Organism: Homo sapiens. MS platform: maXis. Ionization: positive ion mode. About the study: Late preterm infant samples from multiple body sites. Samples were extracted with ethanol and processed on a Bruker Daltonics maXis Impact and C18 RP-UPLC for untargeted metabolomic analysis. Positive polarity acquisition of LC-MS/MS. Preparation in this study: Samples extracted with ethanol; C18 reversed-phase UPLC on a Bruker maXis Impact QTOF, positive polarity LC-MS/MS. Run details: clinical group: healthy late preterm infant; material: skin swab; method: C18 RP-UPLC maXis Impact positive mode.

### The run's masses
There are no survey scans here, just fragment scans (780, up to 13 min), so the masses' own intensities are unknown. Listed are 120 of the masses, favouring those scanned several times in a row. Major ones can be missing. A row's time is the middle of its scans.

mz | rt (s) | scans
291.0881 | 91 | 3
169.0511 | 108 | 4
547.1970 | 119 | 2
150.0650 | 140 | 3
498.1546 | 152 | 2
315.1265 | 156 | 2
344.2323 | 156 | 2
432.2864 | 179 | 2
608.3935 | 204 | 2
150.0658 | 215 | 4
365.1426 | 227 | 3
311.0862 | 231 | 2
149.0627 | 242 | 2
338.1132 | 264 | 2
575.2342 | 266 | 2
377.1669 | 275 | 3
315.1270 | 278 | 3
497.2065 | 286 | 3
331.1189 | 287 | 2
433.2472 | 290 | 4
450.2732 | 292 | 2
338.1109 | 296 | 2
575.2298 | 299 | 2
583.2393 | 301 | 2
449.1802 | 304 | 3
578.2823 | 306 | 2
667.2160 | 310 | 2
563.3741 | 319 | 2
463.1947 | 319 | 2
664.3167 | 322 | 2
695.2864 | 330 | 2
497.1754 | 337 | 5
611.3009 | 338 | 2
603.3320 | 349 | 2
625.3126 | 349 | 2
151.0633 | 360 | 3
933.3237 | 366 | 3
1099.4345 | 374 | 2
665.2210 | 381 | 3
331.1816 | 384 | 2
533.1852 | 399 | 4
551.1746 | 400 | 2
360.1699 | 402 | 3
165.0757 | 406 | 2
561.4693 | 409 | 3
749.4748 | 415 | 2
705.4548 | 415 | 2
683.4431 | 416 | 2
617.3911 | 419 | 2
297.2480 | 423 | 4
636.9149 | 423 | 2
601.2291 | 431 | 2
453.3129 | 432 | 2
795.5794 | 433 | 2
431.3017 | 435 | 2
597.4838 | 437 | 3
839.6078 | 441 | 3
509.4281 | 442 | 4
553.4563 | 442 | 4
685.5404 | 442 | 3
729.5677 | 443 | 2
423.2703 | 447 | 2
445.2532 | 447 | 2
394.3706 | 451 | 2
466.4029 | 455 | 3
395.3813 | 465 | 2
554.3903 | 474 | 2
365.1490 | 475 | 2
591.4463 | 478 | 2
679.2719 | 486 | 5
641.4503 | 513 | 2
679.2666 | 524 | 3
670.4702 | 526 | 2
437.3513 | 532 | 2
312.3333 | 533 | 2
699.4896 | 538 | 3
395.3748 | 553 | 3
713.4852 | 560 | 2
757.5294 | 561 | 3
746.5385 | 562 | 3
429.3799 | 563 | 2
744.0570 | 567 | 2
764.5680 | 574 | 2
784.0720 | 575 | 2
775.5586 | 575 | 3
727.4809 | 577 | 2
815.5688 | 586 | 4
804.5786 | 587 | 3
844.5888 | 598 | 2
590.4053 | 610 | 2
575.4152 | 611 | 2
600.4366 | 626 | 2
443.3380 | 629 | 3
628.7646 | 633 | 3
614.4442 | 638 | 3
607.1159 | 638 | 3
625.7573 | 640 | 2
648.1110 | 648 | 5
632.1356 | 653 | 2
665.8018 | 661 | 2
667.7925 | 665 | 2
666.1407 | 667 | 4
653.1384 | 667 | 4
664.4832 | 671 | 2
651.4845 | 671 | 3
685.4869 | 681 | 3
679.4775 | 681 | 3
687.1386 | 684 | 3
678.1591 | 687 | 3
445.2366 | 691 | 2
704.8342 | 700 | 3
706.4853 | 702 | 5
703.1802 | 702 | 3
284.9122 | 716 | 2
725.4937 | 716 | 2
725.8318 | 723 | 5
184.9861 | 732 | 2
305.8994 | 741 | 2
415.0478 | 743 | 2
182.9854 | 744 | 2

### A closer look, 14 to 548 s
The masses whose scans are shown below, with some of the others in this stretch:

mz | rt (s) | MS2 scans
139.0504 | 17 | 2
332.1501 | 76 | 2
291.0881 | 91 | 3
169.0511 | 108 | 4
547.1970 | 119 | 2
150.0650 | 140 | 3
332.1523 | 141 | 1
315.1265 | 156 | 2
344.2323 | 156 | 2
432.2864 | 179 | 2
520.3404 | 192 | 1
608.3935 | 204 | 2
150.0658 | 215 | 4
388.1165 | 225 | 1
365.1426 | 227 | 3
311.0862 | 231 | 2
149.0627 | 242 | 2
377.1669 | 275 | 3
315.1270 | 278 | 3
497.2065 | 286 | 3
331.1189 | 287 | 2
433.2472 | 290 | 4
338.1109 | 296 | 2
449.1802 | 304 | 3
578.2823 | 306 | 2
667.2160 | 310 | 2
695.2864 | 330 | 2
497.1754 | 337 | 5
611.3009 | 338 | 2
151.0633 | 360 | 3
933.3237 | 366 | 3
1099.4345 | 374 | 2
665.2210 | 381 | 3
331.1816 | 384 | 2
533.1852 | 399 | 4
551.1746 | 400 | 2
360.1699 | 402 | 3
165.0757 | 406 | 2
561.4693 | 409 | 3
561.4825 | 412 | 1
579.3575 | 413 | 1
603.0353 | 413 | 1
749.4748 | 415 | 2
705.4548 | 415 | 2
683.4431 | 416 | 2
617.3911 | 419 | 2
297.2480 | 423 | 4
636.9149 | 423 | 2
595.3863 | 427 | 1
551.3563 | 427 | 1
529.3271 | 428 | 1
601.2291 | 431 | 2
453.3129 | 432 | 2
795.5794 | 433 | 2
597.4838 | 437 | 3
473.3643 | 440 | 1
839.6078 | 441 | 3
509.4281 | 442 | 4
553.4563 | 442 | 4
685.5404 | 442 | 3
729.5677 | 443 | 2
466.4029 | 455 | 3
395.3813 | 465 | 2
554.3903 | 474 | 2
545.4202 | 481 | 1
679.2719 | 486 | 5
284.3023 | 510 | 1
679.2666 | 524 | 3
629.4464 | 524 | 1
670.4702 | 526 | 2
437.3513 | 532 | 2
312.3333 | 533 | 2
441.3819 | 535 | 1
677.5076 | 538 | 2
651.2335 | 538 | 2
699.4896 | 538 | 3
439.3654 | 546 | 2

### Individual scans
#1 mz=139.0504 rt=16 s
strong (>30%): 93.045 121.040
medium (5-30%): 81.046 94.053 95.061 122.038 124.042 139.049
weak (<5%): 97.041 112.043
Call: [M+H]+ of Urocanic acid (C6H6N2O2); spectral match. O=C(O)C=Cc1c[nH]cn1. Belongs to Azoles.
Peak formulas, by exact mass: 93.045 C5H5N2+ loss of CH2O2; 95.061 C5H7N2+ loss of CO2; 97.041 C4H5N2O+ loss of C2H2O; 121.040 C6H5N2O+ loss of H2O; 139.049 precursor

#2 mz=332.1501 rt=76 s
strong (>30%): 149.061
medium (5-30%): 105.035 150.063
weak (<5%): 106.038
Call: [M+NH4]+ of C18H18O5: Diethylene glycol dibenzoate, O=C(OCCOCCOC(=O)c1ccccc1)c1ccccc1. Estimated probability 0.97. Likely class: Benzene and substituted derivatives.
Peak formulas, by exact mass: 105.035 C7H5O+ benzoyl; 149.061 C9H9O2+ (piece *CCOC(=O)c1ccccc1)
Candidates for C18H18O5 [M+NH4]+, with the chance of each: Diethylene glycol dibenzoate, O=C(OCCOCCOC(=O)c1ccccc1)c1ccccc1 (0.97); not listed (0.03)

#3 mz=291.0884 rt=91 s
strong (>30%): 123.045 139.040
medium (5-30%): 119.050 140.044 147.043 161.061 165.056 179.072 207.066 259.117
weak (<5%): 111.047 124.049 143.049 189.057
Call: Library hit: epicatechin; C15H14O6; [M+H]+; Oc1cc(O)c2c(c1)OC(c1ccc(O)c(O)c1)C(O)C2. The spectrum does not separate it from 3`,4,4`,5,7-Pentahydroxyflavan (Oc1cc(O)c2c(c1)OC(c1ccc(O)c(O)c1)CC2O).
Peak formulas, by exact mass: 119.050 C8H7O+; 123.045 C7H7O2+; 139.040 C7H7O3+; 143.049 C10H7O+; 147.043 C9H7O2+; 161.061 C10H9O2+; 165.056 C9H9O3+; 179.072 C10H11O3+; 189.057 C11H9O3+; 207.066 C11H11O4+ loss of C4H4O2

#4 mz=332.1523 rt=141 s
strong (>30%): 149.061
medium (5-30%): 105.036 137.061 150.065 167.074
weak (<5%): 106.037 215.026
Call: [M+NH4]+ of C18H18O5: Diethylene glycol dibenzoate, O=C(OCCOCCOC(=O)c1ccccc1)c1ccccc1. Estimated probability 0.97. Likely class: Benzene and substituted derivatives.
Peak formulas, by exact mass: 105.036 C7H5O+ benzoyl; 137.061 C8H9O2+ (piece *COC(=O)c1ccccc1); 149.061 C9H9O2+ (piece *CCOC(=O)c1ccccc1)
Candidates for C18H18O5 [M+NH4]+, with the chance of each: Diethylene glycol dibenzoate, O=C(OCCOCCOC(=O)c1ccccc1)c1ccccc1 (0.97); not listed (0.03)

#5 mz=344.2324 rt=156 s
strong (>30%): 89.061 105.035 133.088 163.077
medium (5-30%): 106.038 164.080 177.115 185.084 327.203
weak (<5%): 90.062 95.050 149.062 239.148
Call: Ion formula C14H34NO8+; adduct and structure open. Estimated probability 0.99.
Peak formulas, by exact mass: 89.061 C4H9O2+; 95.050 C6H7O+; 105.035 C7H5O+; 163.077 C10H11O2+; 327.203 C14H31O8+ loss of NH3

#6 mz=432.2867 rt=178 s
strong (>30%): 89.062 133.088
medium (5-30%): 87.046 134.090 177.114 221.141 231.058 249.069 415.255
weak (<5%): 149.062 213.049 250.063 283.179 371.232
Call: Ion formula C18H42NO10+; adduct and structure open. Estimated probability 1.00.
Peak formulas, by exact mass: 177.114 C8H17O4+; 415.255 C18H39O10+ loss of NH3

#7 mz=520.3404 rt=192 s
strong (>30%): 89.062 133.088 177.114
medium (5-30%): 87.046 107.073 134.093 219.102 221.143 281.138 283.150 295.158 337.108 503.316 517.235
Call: Ion formula C22H50NO12+; adduct and structure open. Estimated probability 0.97.
Peak formulas, by exact mass: 177.114 C8H17O4+; 219.102 C13H15O3+; 281.138 C15H21O5+

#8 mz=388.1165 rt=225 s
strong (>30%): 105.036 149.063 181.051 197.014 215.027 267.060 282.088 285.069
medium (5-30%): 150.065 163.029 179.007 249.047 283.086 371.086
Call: The ion is best explained as C16H20F2N3O4S+.
Peak formulas, by exact mass: 149.063 C6H13O2S+; 283.086 C16H12FN2O2+; 371.086 C16H17F2N2O4S+ loss of NH3

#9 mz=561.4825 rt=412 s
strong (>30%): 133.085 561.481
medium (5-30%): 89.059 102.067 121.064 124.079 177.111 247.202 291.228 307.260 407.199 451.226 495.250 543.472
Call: Precursor loses H2O to 543.472. Low-mass fragments fit 89.059 C4H9O2+. Commonly read as 89.059 (polyethylene glycol unit), though other structures fit. Formula: undetermined. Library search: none.

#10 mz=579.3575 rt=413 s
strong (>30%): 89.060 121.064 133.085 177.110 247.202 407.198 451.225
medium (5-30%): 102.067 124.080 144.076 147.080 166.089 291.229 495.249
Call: Low-mass fragments fit 89.060 C4H9O2+. Commonly read as 89.060 (polyethylene glycol unit), though other structures fit. Formula: undetermined. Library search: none.

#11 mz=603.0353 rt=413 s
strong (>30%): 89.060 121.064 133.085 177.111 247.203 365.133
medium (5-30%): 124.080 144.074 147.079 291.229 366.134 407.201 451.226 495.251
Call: Low-mass fragments fit 89.060 C4H9O2+. Commonly read as 89.060 (polyethylene glycol unit), though other structures fit. Formula: undetermined. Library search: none.

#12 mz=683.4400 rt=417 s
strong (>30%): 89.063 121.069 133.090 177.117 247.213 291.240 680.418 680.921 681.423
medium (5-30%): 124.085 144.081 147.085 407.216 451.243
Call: Tentative composition C35H64NaO11+. This scan alone may not settle the call.

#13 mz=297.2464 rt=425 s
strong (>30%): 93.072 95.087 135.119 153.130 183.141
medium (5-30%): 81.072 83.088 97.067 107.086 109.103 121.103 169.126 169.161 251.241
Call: Ion formula C18H33O3+; adduct and structure open. This scan alone may not settle the call. Some main peaks are unassigned, so the spectrum may be mixed.

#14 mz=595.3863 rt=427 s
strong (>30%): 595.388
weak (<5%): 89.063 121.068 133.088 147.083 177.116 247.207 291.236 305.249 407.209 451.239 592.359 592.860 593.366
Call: Tentative composition C31H56NaO9+. This scan alone may not settle the call.

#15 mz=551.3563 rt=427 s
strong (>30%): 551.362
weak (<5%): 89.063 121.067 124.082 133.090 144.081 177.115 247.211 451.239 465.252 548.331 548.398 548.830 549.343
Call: Tentative composition C29H52NaO8+. Another ion of the same compound would help confirm this.

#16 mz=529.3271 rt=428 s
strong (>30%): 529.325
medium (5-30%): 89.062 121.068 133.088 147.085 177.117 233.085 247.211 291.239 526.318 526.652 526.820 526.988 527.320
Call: Ion formula C26H51NaO7P+; adduct and structure open. Another ion of the same compound would help confirm this.

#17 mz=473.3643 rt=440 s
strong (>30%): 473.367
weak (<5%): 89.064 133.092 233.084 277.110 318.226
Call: Tentative composition C30H49O4+. This scan alone may not settle the call.

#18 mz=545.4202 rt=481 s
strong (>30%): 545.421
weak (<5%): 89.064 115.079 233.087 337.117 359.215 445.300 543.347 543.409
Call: Tentative composition C32H58NaO5+. Another ion of the same compound would help confirm this.

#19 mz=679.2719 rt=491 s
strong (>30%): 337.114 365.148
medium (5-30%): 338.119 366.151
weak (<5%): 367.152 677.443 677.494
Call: Tentative formulas, best first: C37H43O12+ 0.09. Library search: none.

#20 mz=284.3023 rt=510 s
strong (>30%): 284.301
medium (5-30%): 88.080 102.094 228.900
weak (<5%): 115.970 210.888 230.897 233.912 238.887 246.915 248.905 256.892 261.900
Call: Reads as inorganic or metal-containing ion. This scan alone may not settle the call. Estimated probability 0.67.

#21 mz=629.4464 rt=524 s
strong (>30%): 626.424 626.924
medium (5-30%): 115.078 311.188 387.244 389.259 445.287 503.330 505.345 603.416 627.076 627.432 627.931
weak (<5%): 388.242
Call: Tentative composition C36H62NaO7+. This scan alone may not settle the call. Some main peaks are unassigned, so the spectrum may be mixed.

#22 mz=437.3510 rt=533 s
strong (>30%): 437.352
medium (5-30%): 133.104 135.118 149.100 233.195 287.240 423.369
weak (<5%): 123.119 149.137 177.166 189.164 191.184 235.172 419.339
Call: Precursor loses H2O to 419.339. Low-mass fragments fit 135.118 C10H15+. Formula: undetermined. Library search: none.

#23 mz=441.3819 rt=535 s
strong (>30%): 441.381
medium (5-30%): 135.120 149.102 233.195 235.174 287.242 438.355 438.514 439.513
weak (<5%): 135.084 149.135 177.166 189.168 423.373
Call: Precursor loses H2O to 423.373. Formula: undetermined. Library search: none.

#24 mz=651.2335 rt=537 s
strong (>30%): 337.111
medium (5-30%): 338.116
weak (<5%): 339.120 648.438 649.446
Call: Tentative formulas, best first: C31H39O15+ 0.10. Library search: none.

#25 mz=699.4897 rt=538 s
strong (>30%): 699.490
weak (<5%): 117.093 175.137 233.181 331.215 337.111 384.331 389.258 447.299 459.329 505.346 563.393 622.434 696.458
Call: Tentative composition C39H72O8P+. Another ion of the same compound would help confirm this.

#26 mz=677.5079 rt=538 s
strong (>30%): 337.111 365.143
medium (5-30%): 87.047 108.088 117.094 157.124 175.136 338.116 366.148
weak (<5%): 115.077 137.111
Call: Tentative composition C37H70N2NaO7+. This scan alone may not settle the call.

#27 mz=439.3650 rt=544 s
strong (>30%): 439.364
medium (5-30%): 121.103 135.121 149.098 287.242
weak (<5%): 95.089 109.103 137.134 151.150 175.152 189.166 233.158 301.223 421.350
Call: Low-mass fragments fit 151.150 C11H19+, 137.134 C10H17+, 121.103 C9H13+. Formula: undetermined. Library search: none.

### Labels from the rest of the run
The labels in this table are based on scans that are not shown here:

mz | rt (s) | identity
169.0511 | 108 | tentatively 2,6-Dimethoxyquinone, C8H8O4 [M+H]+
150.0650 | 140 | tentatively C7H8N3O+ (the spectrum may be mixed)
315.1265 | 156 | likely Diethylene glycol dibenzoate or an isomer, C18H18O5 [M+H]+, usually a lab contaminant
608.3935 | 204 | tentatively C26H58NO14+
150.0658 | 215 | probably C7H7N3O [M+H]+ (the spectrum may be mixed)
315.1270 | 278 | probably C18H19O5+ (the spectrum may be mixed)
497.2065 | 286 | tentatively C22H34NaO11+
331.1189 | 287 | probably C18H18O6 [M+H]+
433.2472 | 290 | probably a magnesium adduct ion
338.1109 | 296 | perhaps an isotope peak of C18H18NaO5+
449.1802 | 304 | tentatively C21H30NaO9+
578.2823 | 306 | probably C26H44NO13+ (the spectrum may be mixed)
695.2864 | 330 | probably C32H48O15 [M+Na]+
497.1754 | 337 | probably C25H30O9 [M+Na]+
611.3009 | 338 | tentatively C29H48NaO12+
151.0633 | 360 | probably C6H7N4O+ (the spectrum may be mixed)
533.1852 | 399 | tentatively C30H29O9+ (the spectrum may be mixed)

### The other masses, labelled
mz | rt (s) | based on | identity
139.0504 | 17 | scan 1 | putatively Urocanic acid, C6H6N2O2 [M+H]+
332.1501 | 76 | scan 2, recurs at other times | Diethylene glycol dibenzoate, C18H18O5 [M+NH4]+, usually a lab contaminant (perhaps background, or a peak's tail)
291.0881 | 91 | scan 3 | putatively epicatechin or an isomer, C15H14O6 [M+H]+
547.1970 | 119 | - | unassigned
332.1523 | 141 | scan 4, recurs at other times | Diethylene glycol dibenzoate, C18H18O5 [M+NH4]+, usually a lab contaminant (perhaps background, or a peak's tail)
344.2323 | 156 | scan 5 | C14H34NO8+
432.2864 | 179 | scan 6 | C18H42NO10+
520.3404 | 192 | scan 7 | C22H50NO12+
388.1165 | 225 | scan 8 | C16H20F2N3O4S+
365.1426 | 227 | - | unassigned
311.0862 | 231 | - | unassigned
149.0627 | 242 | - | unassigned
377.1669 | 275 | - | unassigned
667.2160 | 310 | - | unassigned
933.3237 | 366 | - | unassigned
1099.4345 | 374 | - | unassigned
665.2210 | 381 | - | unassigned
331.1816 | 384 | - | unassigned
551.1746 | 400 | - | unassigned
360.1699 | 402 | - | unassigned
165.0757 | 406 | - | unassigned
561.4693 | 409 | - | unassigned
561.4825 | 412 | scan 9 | unassigned
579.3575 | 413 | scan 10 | unassigned
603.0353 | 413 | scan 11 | unassigned
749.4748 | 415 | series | probably an ethoxylated polymer, one of a series with steps of C2H4O
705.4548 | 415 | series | probably an ethoxylated polymer, one of a series with steps of C2H4O
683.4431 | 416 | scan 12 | tentatively C35H64NaO11+, in a PEG-type series, so probably a contaminant
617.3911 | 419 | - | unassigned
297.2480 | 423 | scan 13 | probably C18H33O3+ (the spectrum may be mixed)
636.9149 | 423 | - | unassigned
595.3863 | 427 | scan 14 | tentatively C31H56NaO9+
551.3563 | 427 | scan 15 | tentatively C29H52NaO8+
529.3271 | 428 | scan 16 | probably C26H51NaO7P+
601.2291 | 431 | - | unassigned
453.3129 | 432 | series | probably an ethoxylated polymer, one of a series with steps of C2H4O
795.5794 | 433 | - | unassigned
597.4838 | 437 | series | probably an ethoxylated polymer, one of a series with steps of C2H4O
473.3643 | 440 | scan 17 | tentatively C30H49O4+
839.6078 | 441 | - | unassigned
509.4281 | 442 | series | probably an ethoxylated polymer, one of a series with steps of C2H4O
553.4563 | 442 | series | probably an ethoxylated polymer, one of a series with steps of C2H4O
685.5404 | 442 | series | probably an ethoxylated polymer, one of a series with steps of C2H4O
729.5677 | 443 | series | probably an ethoxylated polymer, one of a series with steps of C2H4O
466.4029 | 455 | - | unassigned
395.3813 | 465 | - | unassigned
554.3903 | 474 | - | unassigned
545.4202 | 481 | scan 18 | tentatively C32H58NaO5+
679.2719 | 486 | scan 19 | unassigned
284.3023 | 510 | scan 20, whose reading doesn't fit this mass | unassigned
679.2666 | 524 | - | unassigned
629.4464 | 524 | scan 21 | tentatively C36H62NaO7+ (the spectrum may be mixed)
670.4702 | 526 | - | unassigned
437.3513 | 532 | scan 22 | unassigned
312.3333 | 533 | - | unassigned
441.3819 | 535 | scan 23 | unassigned
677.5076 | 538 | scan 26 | tentatively C37H70N2NaO7+
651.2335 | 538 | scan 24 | unassigned
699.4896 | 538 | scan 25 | tentatively C39H72O8P+
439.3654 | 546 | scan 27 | unassigned